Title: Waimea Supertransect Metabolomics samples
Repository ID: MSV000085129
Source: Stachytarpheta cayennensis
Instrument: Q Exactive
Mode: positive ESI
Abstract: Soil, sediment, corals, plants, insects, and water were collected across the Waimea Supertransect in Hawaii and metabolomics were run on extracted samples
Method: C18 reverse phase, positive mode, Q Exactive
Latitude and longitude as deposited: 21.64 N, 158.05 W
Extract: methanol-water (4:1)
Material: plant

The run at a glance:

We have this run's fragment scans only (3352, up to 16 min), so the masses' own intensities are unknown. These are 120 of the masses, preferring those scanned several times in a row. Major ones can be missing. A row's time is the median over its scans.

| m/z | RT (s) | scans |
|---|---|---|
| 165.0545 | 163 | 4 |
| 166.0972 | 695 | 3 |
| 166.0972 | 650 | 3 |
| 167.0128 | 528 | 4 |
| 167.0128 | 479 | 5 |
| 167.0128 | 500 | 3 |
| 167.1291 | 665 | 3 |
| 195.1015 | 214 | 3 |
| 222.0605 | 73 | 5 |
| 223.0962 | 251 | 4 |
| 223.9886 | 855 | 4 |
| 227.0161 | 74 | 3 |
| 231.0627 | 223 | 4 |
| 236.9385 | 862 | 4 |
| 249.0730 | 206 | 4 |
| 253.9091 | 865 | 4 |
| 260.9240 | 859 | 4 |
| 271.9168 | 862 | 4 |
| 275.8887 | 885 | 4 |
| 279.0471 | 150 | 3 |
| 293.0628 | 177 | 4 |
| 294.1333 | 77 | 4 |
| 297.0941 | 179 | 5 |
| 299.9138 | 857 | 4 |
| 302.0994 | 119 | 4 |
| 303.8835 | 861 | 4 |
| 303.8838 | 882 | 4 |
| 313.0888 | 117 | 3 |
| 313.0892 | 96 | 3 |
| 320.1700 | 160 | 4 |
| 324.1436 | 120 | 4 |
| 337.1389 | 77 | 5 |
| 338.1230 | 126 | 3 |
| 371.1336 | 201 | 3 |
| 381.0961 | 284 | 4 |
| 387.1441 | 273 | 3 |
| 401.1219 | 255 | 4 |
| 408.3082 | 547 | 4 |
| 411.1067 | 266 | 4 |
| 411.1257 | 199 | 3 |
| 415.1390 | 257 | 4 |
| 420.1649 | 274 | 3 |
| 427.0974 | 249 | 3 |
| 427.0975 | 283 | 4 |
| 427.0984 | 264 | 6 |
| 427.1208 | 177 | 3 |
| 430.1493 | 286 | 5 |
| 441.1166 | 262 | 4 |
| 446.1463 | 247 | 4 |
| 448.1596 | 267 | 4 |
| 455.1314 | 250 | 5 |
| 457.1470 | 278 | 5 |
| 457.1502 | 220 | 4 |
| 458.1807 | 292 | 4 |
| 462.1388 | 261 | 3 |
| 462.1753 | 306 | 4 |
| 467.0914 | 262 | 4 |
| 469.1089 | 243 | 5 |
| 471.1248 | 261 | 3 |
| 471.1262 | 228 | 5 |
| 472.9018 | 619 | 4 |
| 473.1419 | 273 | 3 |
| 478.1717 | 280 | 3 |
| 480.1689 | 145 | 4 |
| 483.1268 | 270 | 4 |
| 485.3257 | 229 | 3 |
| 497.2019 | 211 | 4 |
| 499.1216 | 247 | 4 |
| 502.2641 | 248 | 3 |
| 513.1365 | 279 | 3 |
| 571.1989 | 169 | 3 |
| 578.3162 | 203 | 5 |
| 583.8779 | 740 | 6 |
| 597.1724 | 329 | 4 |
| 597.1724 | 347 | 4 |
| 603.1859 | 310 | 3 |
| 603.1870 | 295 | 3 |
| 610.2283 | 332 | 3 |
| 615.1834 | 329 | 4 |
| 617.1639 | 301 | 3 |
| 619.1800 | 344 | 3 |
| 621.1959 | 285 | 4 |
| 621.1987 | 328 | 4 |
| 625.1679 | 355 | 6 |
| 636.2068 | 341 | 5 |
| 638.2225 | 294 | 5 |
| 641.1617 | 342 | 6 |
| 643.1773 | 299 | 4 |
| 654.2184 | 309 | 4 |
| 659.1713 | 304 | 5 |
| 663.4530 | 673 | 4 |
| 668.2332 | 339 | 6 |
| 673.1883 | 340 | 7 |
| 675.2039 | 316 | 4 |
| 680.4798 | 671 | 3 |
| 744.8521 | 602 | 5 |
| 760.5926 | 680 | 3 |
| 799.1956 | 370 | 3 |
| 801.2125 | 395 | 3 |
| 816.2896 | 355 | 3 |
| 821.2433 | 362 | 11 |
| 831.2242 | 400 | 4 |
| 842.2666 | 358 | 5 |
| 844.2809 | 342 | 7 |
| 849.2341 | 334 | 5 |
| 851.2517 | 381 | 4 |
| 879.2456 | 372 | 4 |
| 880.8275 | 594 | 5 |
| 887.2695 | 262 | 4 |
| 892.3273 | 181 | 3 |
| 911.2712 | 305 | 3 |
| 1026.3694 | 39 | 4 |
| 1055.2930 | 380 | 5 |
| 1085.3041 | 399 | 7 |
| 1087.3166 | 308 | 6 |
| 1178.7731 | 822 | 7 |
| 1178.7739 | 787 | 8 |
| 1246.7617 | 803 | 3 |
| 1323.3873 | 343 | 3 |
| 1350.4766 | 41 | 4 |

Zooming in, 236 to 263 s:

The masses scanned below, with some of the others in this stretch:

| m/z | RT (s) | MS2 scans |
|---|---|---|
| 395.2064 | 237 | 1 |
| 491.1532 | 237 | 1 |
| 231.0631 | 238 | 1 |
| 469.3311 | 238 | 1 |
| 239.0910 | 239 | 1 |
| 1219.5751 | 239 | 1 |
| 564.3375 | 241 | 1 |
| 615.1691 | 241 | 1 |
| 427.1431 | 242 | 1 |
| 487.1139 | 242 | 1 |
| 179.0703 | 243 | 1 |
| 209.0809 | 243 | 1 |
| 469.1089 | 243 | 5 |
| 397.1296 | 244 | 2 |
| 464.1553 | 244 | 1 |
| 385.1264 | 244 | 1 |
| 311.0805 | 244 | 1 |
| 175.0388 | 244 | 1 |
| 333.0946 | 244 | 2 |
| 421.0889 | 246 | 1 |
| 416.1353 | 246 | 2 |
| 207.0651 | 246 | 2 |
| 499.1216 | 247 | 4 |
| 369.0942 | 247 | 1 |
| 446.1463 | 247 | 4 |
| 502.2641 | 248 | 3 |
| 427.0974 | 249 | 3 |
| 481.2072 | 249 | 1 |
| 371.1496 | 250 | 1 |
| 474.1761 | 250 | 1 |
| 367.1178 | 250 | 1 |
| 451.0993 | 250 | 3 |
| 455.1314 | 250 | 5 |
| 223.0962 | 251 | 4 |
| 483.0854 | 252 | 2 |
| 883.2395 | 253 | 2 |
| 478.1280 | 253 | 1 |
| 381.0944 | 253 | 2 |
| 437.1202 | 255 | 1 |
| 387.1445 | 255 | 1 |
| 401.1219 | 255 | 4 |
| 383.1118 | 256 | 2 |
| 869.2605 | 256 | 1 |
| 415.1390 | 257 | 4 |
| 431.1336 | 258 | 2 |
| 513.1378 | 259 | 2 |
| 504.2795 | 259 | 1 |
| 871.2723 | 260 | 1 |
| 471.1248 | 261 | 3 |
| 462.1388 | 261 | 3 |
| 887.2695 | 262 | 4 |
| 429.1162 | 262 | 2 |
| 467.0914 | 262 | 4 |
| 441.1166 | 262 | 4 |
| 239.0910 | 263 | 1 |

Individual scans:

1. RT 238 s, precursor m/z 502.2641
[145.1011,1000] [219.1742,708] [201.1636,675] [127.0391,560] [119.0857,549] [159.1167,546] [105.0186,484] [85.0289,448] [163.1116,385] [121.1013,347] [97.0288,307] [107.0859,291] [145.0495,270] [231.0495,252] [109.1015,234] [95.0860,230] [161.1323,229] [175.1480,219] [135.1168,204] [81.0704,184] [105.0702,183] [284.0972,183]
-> C24H40NO10+; most likely C24H36O10 as [M+NH4]+. No structure assigned. Confidence 0.98. Class: Prenol lipids.
Peaks: 81.0704: C6H9+; 85.0289: C4H5O2+; 95.0860: C7H11+; 97.0288: C5H5O2+; 105.0186: C3H5O4+; 105.0702: C8H9+; 107.0859: C8H11+; 109.1015: C8H13+; 119.0857: C9H11+; 121.1013: C9H13+; 127.0391: C6H7O3+; 135.1168: C10H15+; 145.0495: C6H9O4+; 145.1011: C11H13+; 159.1167: C12H15+; 161.1323: C12H17+; 163.1116: C11H15O+; 175.1480: C13H19+; 201.1636: C15H21+; 219.1742: C15H23O+; 231.0495: C9H11O7+; 284.0972: C9H18NO9+

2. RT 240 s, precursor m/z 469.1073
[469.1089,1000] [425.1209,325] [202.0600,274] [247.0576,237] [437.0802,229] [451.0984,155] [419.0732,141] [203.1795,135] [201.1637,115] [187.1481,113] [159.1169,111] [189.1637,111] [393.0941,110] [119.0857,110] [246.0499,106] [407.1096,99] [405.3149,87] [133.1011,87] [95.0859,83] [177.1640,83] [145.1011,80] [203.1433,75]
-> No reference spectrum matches. Formula candidates: C15H27NaO13P+, score 0.16. Precursor loses H2O to 451.0984. Fragments with one fitting formula: 159.1169 C12H15+, 145.1011 C11H13+, 133.1011 C10H13+, 119.0857 C9H11+, 95.0859 C7H11+.

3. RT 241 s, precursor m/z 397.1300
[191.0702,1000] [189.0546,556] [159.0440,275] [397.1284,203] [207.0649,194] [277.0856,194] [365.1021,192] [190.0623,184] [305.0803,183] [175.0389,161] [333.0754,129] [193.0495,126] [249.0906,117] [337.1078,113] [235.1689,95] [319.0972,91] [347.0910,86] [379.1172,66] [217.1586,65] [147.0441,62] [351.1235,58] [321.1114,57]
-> The ion is C22H21O7+. Confidence 0.97.
Possible structures for C22H20O7 [M+H]+ (probability): Preussomerin YT2, COC1CCC23Oc4cccc5c4C(Oc4ccc(O)c1c42)(O3)C(OC)CC5=O (13%); COC(=O)C1=COC2OC3C(=Cc4ccc(C)c(OC)c4)C(=O)OC34C=CC1C24 (3%); none of these (84%)
Peaks: 147.0441: C9H7O2+; 159.0440: C10H7O2+; 175.0389: C10H7O3+; 189.0546: C11H9O3+; 190.0623: C11H10O3+•; 191.0702: C11H11O3+; 193.0495: C10H9O4+; 207.0649: C11H11O4+; 249.0906: C17H13O2+; 277.0856: C18H13O3+; 319.0972: C20H15O4+; 333.0754: C20H13O5+; 337.1078: C20H17O5+; 347.0910: C21H15O5+; 351.1235: C21H19O5+; 365.1021: C21H17O6+; 379.1172: C22H19O6+; 397.1284: C22H21O7+ (precursor)

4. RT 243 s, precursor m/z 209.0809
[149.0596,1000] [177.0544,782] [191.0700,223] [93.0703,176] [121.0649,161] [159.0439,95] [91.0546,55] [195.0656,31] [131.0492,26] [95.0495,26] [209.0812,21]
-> The ion is C11H13O4+. Confidence 1.00.
Peaks: 91.0546: C7H7+; 93.0703: C7H9+; 121.0649: C8H9O+; 149.0596: C9H9O2+; 159.0439: C10H7O2+; 177.0544: C10H9O3+; 191.0700: C11H11O3+; 209.0812: C11H13O4+ (precursor)

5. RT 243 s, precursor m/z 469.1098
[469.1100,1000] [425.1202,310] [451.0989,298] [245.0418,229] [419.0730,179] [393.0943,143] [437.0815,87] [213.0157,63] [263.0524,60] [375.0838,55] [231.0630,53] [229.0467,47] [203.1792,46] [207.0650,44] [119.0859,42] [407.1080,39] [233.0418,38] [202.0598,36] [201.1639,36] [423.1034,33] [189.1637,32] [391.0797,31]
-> C22H22NaO10+; most likely C22H22O10 as [M+Na]+. No structure assigned. This ion alone may not settle the call. Confidence 0.90.
Peaks: 119.0859: C9H11+; 202.0598: C10H11NaO3+•; 207.0650: C11H11O4+; 213.0157: C10H6NaO4+; 229.0467: C11H10NaO4+; 231.0630: C11H12NaO4+; 233.0418: C10H10NaO5+; 245.0418: C11H10NaO5+; 263.0524: C11H12NaO6+; 375.0838: C20H16NaO6+; 391.0797: C20H16NaO7+; 393.0943: C20H18NaO7+; 425.1202: C21H22NaO8+; 469.1100: C22H22NaO10+ (precursor)

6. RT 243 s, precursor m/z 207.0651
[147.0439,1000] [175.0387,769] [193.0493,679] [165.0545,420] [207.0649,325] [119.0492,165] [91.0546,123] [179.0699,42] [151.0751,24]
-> The ion is C11H11O4+. Possibly formed in the source. Confidence 1.00.
Peaks: 91.0546: C7H7+; 119.0492: C8H7O+; 147.0439: C9H7O2+; 165.0545: C9H9O3+; 175.0387: C10H7O3+; 179.0699: C10H11O3+; 193.0493: C10H9O4+; 207.0649: C11H11O4+ (precursor)

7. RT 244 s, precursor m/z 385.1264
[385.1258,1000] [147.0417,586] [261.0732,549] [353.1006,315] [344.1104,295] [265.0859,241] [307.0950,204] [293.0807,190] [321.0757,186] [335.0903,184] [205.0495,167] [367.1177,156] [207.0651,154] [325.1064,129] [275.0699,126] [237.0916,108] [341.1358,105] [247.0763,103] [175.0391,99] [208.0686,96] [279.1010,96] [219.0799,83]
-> Ion formula probably C19H22NaO7+. Confidence 0.72.
Peaks: 147.0417: C7H8NaO2+; 175.0391: C10H7O3+; 205.0495: C11H9O4+; 207.0651: C11H11O4+; 237.0916: C16H13O2+; 247.0763: C17H11O2+; 261.0732: C12H14NaO5+; 265.0859: C17H13O3+; 275.0699: C18H11O3+; 293.0807: C18H13O4+; 307.0950: C17H16NaO4+; 325.1064: C17H18NaO5+; 341.1358: C18H22NaO5+; 353.1006: C18H18NaO6+; 385.1258: C19H22NaO7+ (precursor)

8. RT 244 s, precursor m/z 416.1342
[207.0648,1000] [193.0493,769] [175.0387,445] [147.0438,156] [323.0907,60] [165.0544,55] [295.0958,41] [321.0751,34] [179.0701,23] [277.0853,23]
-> C21H22NO8+; most likely C21H18O8 as [M+NH4]+. No structure assigned. Confidence 0.86.
Peaks: 147.0438: C9H7O2+; 165.0544: C9H9O3+; 175.0387: C10H7O3+; 193.0493: C10H9O4+; 207.0648: C11H11O4+

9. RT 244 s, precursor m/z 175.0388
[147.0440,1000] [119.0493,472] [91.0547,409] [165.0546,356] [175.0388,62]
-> The ion is C10H7O3+. Confidence 1.00.
Peaks: 91.0547: C7H7+; 119.0493: C8H7O+; 147.0440: C9H7O2+; 175.0388: C10H7O3+ (precursor)

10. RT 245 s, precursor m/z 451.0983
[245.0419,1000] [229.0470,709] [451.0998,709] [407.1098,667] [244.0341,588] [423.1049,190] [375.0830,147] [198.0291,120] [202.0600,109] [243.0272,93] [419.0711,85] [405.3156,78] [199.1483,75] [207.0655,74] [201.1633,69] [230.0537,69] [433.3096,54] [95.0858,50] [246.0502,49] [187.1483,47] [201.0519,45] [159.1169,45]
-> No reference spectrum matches. Formula candidates: C20H23N2O6S2+, score 0.10. Precursor loses CO to 423.1049, CO2 to 407.1098. Fragments with one fitting formula: 95.0858 C7H11+.

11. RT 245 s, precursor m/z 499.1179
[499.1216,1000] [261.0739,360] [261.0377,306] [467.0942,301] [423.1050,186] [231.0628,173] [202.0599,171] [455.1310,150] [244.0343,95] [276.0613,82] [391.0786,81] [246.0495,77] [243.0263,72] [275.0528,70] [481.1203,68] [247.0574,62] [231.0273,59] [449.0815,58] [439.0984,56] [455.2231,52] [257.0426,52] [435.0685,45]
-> Ion formula probably C23H24NaO11+. Confidence 0.54.
Peaks: 202.0599: C10H11NaO3+•; 231.0273: C10H8NaO5+; 231.0628: C11H12NaO4+; 243.0263: C11H8NaO5+; 244.0343: C11H9NaO5+•; 246.0495: C11H11NaO5+•; 247.0574: C11H12NaO5+; 257.0426: C12H10NaO5+; 261.0377: C11H10NaO6+; 261.0739: C12H14NaO5+; 275.0528: C12H12NaO6+; 276.0613: C12H13NaO6+•; 391.0786: C20H16NaO7+; 423.1050: C21H20NaO8+; 455.1310: C22H24NaO9+; 467.0942: C22H20NaO10+; 499.1216: C23H24NaO11+ (precursor)

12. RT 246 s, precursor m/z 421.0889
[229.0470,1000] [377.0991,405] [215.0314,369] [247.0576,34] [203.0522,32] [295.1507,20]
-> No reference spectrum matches. Formula candidates: C21H18NaO8+, score 0.77; C19H21N2O5S2+, score 0.13. Top candidate: [M+Na]+ of C21H18O8. If C21H18NaO8+: assigned ions: 377.0991 C20H18NaO6+, 229.0470 C11H10NaO4+, 215.0314 C10H8NaO4+. Precursor loses CO2 to 377.0991.

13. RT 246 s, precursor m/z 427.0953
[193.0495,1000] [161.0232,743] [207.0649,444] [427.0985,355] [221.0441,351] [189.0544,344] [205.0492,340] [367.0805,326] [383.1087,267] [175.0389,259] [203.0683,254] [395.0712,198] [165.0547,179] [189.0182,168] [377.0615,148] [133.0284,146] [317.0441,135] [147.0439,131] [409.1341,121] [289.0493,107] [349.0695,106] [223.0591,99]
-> Reads as calcium adduct ion (CaC14H27O10S+). Confidence 0.67.

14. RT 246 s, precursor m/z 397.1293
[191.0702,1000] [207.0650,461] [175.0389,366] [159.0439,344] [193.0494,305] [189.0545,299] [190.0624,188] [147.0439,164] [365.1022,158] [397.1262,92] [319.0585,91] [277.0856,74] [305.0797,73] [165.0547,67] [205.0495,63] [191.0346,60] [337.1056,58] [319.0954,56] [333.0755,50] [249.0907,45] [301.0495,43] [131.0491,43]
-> The ion is C22H21O7+. Confidence 0.97.
Possible structures for C22H20O7 [M+H]+ (probability): Preussomerin YT2, COC1CCC23Oc4cccc5c4C(Oc4ccc(O)c1c42)(O3)C(OC)CC5=O (13%); COC(=O)C1=COC2OC3C(=Cc4ccc(C)c(OC)c4)C(=O)OC34C=CC1C24 (3%); none of these (84%)
Peaks: 131.0491: C9H7O+; 147.0439: C9H7O2+; 159.0439: C10H7O2+; 165.0547: C9H9O3+; 175.0389: C10H7O3+; 189.0545: C11H9O3+; 190.0624: C11H10O3+•; 191.0346: C10H7O4+; 191.0702: C11H11O3+; 193.0494: C10H9O4+; 205.0495: C11H9O4+; 207.0650: C11H11O4+; 249.0907: C17H13O2+; 277.0856: C18H13O3+; 333.0755: C20H13O5+; 365.1022: C21H17O6+; 397.1262: C22H21O7+ (precursor)

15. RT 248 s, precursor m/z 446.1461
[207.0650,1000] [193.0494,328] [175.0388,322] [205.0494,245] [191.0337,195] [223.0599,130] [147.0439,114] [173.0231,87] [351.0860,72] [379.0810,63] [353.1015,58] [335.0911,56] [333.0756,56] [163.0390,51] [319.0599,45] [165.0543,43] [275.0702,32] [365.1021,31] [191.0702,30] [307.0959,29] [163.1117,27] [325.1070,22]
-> C22H24NO9+; most likely C22H20O9 as [M+NH4]+. No structure assigned. Confidence 0.97.
Peaks: 147.0439: C9H7O2+; 163.0390: C9H7O3+; 165.0543: C9H9O3+; 175.0388: C10H7O3+; 191.0337: C10H7O4+; 193.0494: C10H9O4+; 205.0494: C11H9O4+; 207.0650: C11H11O4+; 223.0599: C11H11O5+; 319.0599: C19H11O5+; 333.0756: C20H13O5+; 335.0911: C20H15O5+; 351.0860: C20H15O6+; 353.1015: C20H17O6+; 379.0810: C21H15O7+

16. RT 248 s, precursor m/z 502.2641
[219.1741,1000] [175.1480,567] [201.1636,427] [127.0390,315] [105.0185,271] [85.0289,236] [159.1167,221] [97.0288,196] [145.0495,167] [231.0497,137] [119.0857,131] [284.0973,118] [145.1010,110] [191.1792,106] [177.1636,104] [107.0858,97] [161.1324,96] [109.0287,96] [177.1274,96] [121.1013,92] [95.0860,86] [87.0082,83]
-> C24H40NO10+; most likely C24H36O10 as [M+NH4]+. No structure assigned. Confidence 0.97. Class: Prenol lipids.
Peaks: 85.0289: C4H5O2+; 87.0082: C3H3O3+; 95.0860: C7H11+; 97.0288: C5H5O2+; 105.0185: C3H5O4+; 107.0858: C8H11+; 109.0287: C6H5O2+; 119.0857: C9H11+; 121.1013: C9H13+; 127.0390: C6H7O3+; 145.0495: C6H9O4+; 145.1010: C11H13+; 159.1167: C12H15+; 161.1324: C12H17+; 175.1480: C13H19+; 177.1274: C12H17O+; 177.1636: C13H21+; 191.1792: C14H23+; 201.1636: C15H21+; 219.1741: C15H23O+; 231.0497: C9H11O7+; 284.0973: C9H18NO9+

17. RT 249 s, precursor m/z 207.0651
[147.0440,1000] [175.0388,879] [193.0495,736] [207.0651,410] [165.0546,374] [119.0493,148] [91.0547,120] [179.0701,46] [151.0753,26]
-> The ion is C11H11O4+. Confidence 1.00.
Peaks: 91.0547: C7H7+; 119.0493: C8H7O+; 147.0440: C9H7O2+; 165.0546: C9H9O3+; 175.0388: C10H7O3+; 179.0701: C10H11O3+; 193.0495: C10H9O4+; 207.0651: C11H11O4+ (precursor)

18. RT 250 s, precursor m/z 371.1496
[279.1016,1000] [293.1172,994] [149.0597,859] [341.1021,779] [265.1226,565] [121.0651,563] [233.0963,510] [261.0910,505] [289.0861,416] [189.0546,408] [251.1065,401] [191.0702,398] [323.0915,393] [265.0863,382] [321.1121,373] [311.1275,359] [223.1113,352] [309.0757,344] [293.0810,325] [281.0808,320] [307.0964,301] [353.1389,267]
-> Ion formula probably C21H23O6+. Confidence 0.57.
Peaks: 121.0651: C8H9O+; 149.0597: C9H9O2+; 189.0546: C11H9O3+; 191.0702: C11H11O3+; 223.1113: C16H15O+; 233.0963: C17H13O+; 251.1065: C17H15O2+; 261.0910: C18H13O2+; 265.0863: C17H13O3+; 265.1226: C18H17O2+; 279.1016: C18H15O3+; 281.0808: C17H13O4+; 289.0861: C19H13O3+; 293.0810: C18H13O4+; 293.1172: C19H17O3+; 307.0964: C19H15O4+; 309.0757: C18H13O5+; 311.1275: C19H19O4+; 321.1121: C20H17O4+; 323.0915: C19H15O5+; 341.1021: C19H17O6+; 353.1389: C21H21O5+

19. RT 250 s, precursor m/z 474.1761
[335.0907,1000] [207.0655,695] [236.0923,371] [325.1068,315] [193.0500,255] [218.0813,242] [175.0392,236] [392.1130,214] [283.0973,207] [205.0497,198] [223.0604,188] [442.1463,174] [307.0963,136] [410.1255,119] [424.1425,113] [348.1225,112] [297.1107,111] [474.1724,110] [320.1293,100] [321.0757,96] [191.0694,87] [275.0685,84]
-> Ion formula probably C24H28NO9+. This scan alone may not settle the call. Confidence 0.72.
Peaks: 175.0392: C10H7O3+; 193.0500: C10H9O4+; 205.0497: C11H9O4+; 207.0655: C11H11O4+; 218.0813: C12H12NO3+; 223.0604: C11H11O5+; 236.0923: C12H14NO4+; 283.0973: C17H15O4+; 307.0963: C19H15O4+; 320.1293: C20H18NO3+; 325.1068: C19H17O5+; 348.1225: C21H18NO4+; 392.1130: C22H18NO6+; 410.1255: C22H20NO7+; 474.1724: C24H28NO9+ (precursor)

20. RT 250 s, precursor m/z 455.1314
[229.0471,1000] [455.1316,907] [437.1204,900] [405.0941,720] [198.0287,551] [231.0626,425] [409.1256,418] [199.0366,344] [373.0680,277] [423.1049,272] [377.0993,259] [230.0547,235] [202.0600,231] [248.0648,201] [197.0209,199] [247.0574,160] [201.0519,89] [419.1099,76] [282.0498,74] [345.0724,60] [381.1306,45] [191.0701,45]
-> Ion formula probably C22H24NaO9+. Confidence 0.66.
Peaks: 191.0701: C11H11O3+; 197.0209: C10H6NaO3+; 198.0287: C10H7NaO3+•; 199.0366: C10H8NaO3+; 201.0519: C10H10NaO3+; 202.0600: C10H11NaO3+•; 229.0471: C11H10NaO4+; 230.0547: C11H11NaO4+•; 231.0626: C11H12NaO4+; 247.0574: C11H12NaO5+; 377.0993: C20H18NaO6+; 381.1306: C20H22NaO6+; 409.1256: C21H22NaO7+; 423.1049: C21H20NaO8+; 437.1204: C22H22NaO8+; 455.1316: C22H24NaO9+ (precursor)

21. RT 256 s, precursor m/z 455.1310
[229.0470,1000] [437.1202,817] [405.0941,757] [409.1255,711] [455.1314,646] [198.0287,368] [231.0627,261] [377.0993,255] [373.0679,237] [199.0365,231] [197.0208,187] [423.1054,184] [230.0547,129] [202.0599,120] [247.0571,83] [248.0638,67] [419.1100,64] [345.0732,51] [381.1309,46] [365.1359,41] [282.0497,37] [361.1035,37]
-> Ion formula probably C22H24NaO9+. Confidence 0.66.
Peaks: 197.0208: C10H6NaO3+; 198.0287: C10H7NaO3+•; 199.0365: C10H8NaO3+; 202.0599: C10H11NaO3+•; 229.0470: C11H10NaO4+; 230.0547: C11H11NaO4+•; 231.0627: C11H12NaO4+; 365.1359: C20H22NaO5+; 377.0993: C20H18NaO6+; 381.1309: C20H22NaO6+; 409.1255: C21H22NaO7+; 423.1054: C21H20NaO8+; 437.1202: C22H22NaO8+; 455.1314: C22H24NaO9+ (precursor)

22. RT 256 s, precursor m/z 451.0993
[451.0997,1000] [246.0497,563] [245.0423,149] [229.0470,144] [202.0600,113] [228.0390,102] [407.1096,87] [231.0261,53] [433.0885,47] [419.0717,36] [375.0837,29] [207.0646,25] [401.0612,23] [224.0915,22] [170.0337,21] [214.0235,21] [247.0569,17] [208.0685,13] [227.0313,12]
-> C22H20NaO9+; most likely C22H20O9 as [M+Na]+. No structure assigned. Confidence 0.96.
Peaks: 202.0600: C10H11NaO3+•; 228.0390: C11H9NaO4+•; 229.0470: C11H10NaO4+; 231.0261: C10H8NaO5+; 245.0423: C11H10NaO5+; 246.0497: C11H11NaO5+•; 375.0837: C20H16NaO6+; 407.1096: C21H20NaO7+; 451.0997: C22H20NaO9+ (precursor)

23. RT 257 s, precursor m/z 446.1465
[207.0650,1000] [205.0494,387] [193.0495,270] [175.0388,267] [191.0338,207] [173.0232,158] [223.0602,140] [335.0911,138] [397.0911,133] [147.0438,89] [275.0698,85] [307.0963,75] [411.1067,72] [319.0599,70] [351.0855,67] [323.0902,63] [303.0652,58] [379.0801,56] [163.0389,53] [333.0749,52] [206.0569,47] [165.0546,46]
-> C22H24NO9+; most likely C22H20O9 as [M+NH4]+. No structure assigned. Confidence 0.98.
Peaks: 147.0438: C9H7O2+; 163.0389: C9H7O3+; 165.0546: C9H9O3+; 175.0388: C10H7O3+; 191.0338: C10H7O4+; 193.0495: C10H9O4+; 205.0494: C11H9O4+; 207.0650: C11H11O4+; 223.0602: C11H11O5+; 303.0652: C19H11O4+; 307.0963: C19H15O4+; 319.0599: C19H11O5+; 335.0911: C20H15O5+

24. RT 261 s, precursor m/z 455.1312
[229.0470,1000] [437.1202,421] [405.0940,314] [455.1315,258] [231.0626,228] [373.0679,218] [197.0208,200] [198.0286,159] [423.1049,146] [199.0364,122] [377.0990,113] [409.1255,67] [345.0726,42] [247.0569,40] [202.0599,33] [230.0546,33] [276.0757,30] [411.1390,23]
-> Ion formula probably C22H24NaO9+. Confidence 0.66.
Peaks: 197.0208: C10H6NaO3+; 198.0286: C10H7NaO3+•; 199.0364: C10H8NaO3+; 229.0470: C11H10NaO4+; 231.0626: C11H12NaO4+; 377.0990: C20H18NaO6+; 409.1255: C21H22NaO7+; 423.1049: C21H20NaO8+; 437.1202: C22H22NaO8+; 455.1315: C22H24NaO9+ (precursor)

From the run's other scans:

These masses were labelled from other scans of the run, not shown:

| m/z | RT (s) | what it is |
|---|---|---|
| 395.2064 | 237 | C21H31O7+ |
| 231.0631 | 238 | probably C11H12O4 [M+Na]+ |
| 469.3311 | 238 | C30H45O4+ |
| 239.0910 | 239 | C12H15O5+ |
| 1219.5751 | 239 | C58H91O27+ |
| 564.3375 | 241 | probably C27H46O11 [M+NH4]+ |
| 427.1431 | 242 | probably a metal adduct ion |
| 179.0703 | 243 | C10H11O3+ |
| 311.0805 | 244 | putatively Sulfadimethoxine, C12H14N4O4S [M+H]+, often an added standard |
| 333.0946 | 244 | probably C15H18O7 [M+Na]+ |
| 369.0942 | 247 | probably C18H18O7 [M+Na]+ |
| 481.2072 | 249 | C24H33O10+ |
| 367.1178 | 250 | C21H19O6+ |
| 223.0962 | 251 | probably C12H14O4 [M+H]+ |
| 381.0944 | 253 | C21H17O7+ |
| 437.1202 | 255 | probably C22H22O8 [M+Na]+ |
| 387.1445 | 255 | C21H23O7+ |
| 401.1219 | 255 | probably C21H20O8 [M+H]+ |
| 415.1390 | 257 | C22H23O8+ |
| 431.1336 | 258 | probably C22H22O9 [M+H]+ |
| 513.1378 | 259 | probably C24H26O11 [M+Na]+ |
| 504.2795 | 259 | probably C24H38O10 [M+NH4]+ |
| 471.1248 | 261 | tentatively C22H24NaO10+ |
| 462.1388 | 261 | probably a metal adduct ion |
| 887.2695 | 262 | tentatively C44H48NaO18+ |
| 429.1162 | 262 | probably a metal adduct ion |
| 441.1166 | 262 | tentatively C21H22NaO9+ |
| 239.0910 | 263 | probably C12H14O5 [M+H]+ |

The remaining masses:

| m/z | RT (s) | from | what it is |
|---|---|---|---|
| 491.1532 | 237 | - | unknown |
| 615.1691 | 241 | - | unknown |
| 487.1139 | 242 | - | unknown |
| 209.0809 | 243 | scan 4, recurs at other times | C11H13O4+ (perhaps background, or a peak's tail) |
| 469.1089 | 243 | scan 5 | probably C22H22O10 [M+Na]+ |
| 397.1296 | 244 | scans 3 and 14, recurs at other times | C22H21O7+ (perhaps background, or a peak's tail) |
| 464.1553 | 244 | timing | probably [M+NH4]+ of the molecule that gives 469.1089 (C22H22O10) |
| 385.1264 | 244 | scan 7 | tentatively C19H22NaO7+ |
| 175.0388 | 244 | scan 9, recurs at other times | C10H7O3+ (perhaps background, or a peak's tail) |
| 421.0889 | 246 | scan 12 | unknown |
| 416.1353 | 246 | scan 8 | probably C21H18O8 [M+NH4]+ |
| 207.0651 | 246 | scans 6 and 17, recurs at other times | C11H11O4+ (perhaps background, or a peak's tail) |
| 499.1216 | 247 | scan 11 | tentatively C23H24NaO11+ |
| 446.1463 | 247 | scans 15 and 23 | probably C22H20O9 [M+NH4]+ |
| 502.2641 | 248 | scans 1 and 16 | probably C24H36O10 [M+NH4]+ |
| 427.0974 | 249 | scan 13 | probably a calcium adduct ion |
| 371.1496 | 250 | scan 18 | tentatively C21H23O6+ |
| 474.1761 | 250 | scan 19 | tentatively C24H28NO9+ |
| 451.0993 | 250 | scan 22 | probably C22H20O9 [M+Na]+ |
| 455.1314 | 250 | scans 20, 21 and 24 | tentatively C22H24NaO9+ |
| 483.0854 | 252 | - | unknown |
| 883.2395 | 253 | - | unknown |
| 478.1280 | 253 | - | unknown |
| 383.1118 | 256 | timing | probably [M+H-H2O]+ of the molecule that gives 401.1219 (C21H20O8) |
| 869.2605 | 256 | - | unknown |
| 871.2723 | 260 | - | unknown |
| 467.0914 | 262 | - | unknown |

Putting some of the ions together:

- At 243 s, 2 masses probably come from one molecule, C22H22O10: 469.1089 [M+Na]+ and 464.1553 [M+NH4]+.
- At 255 s, 2 masses probably come from one molecule, C21H20O8: 401.1219 [M+H]+ and 383.1118 [M+H-H2O]+.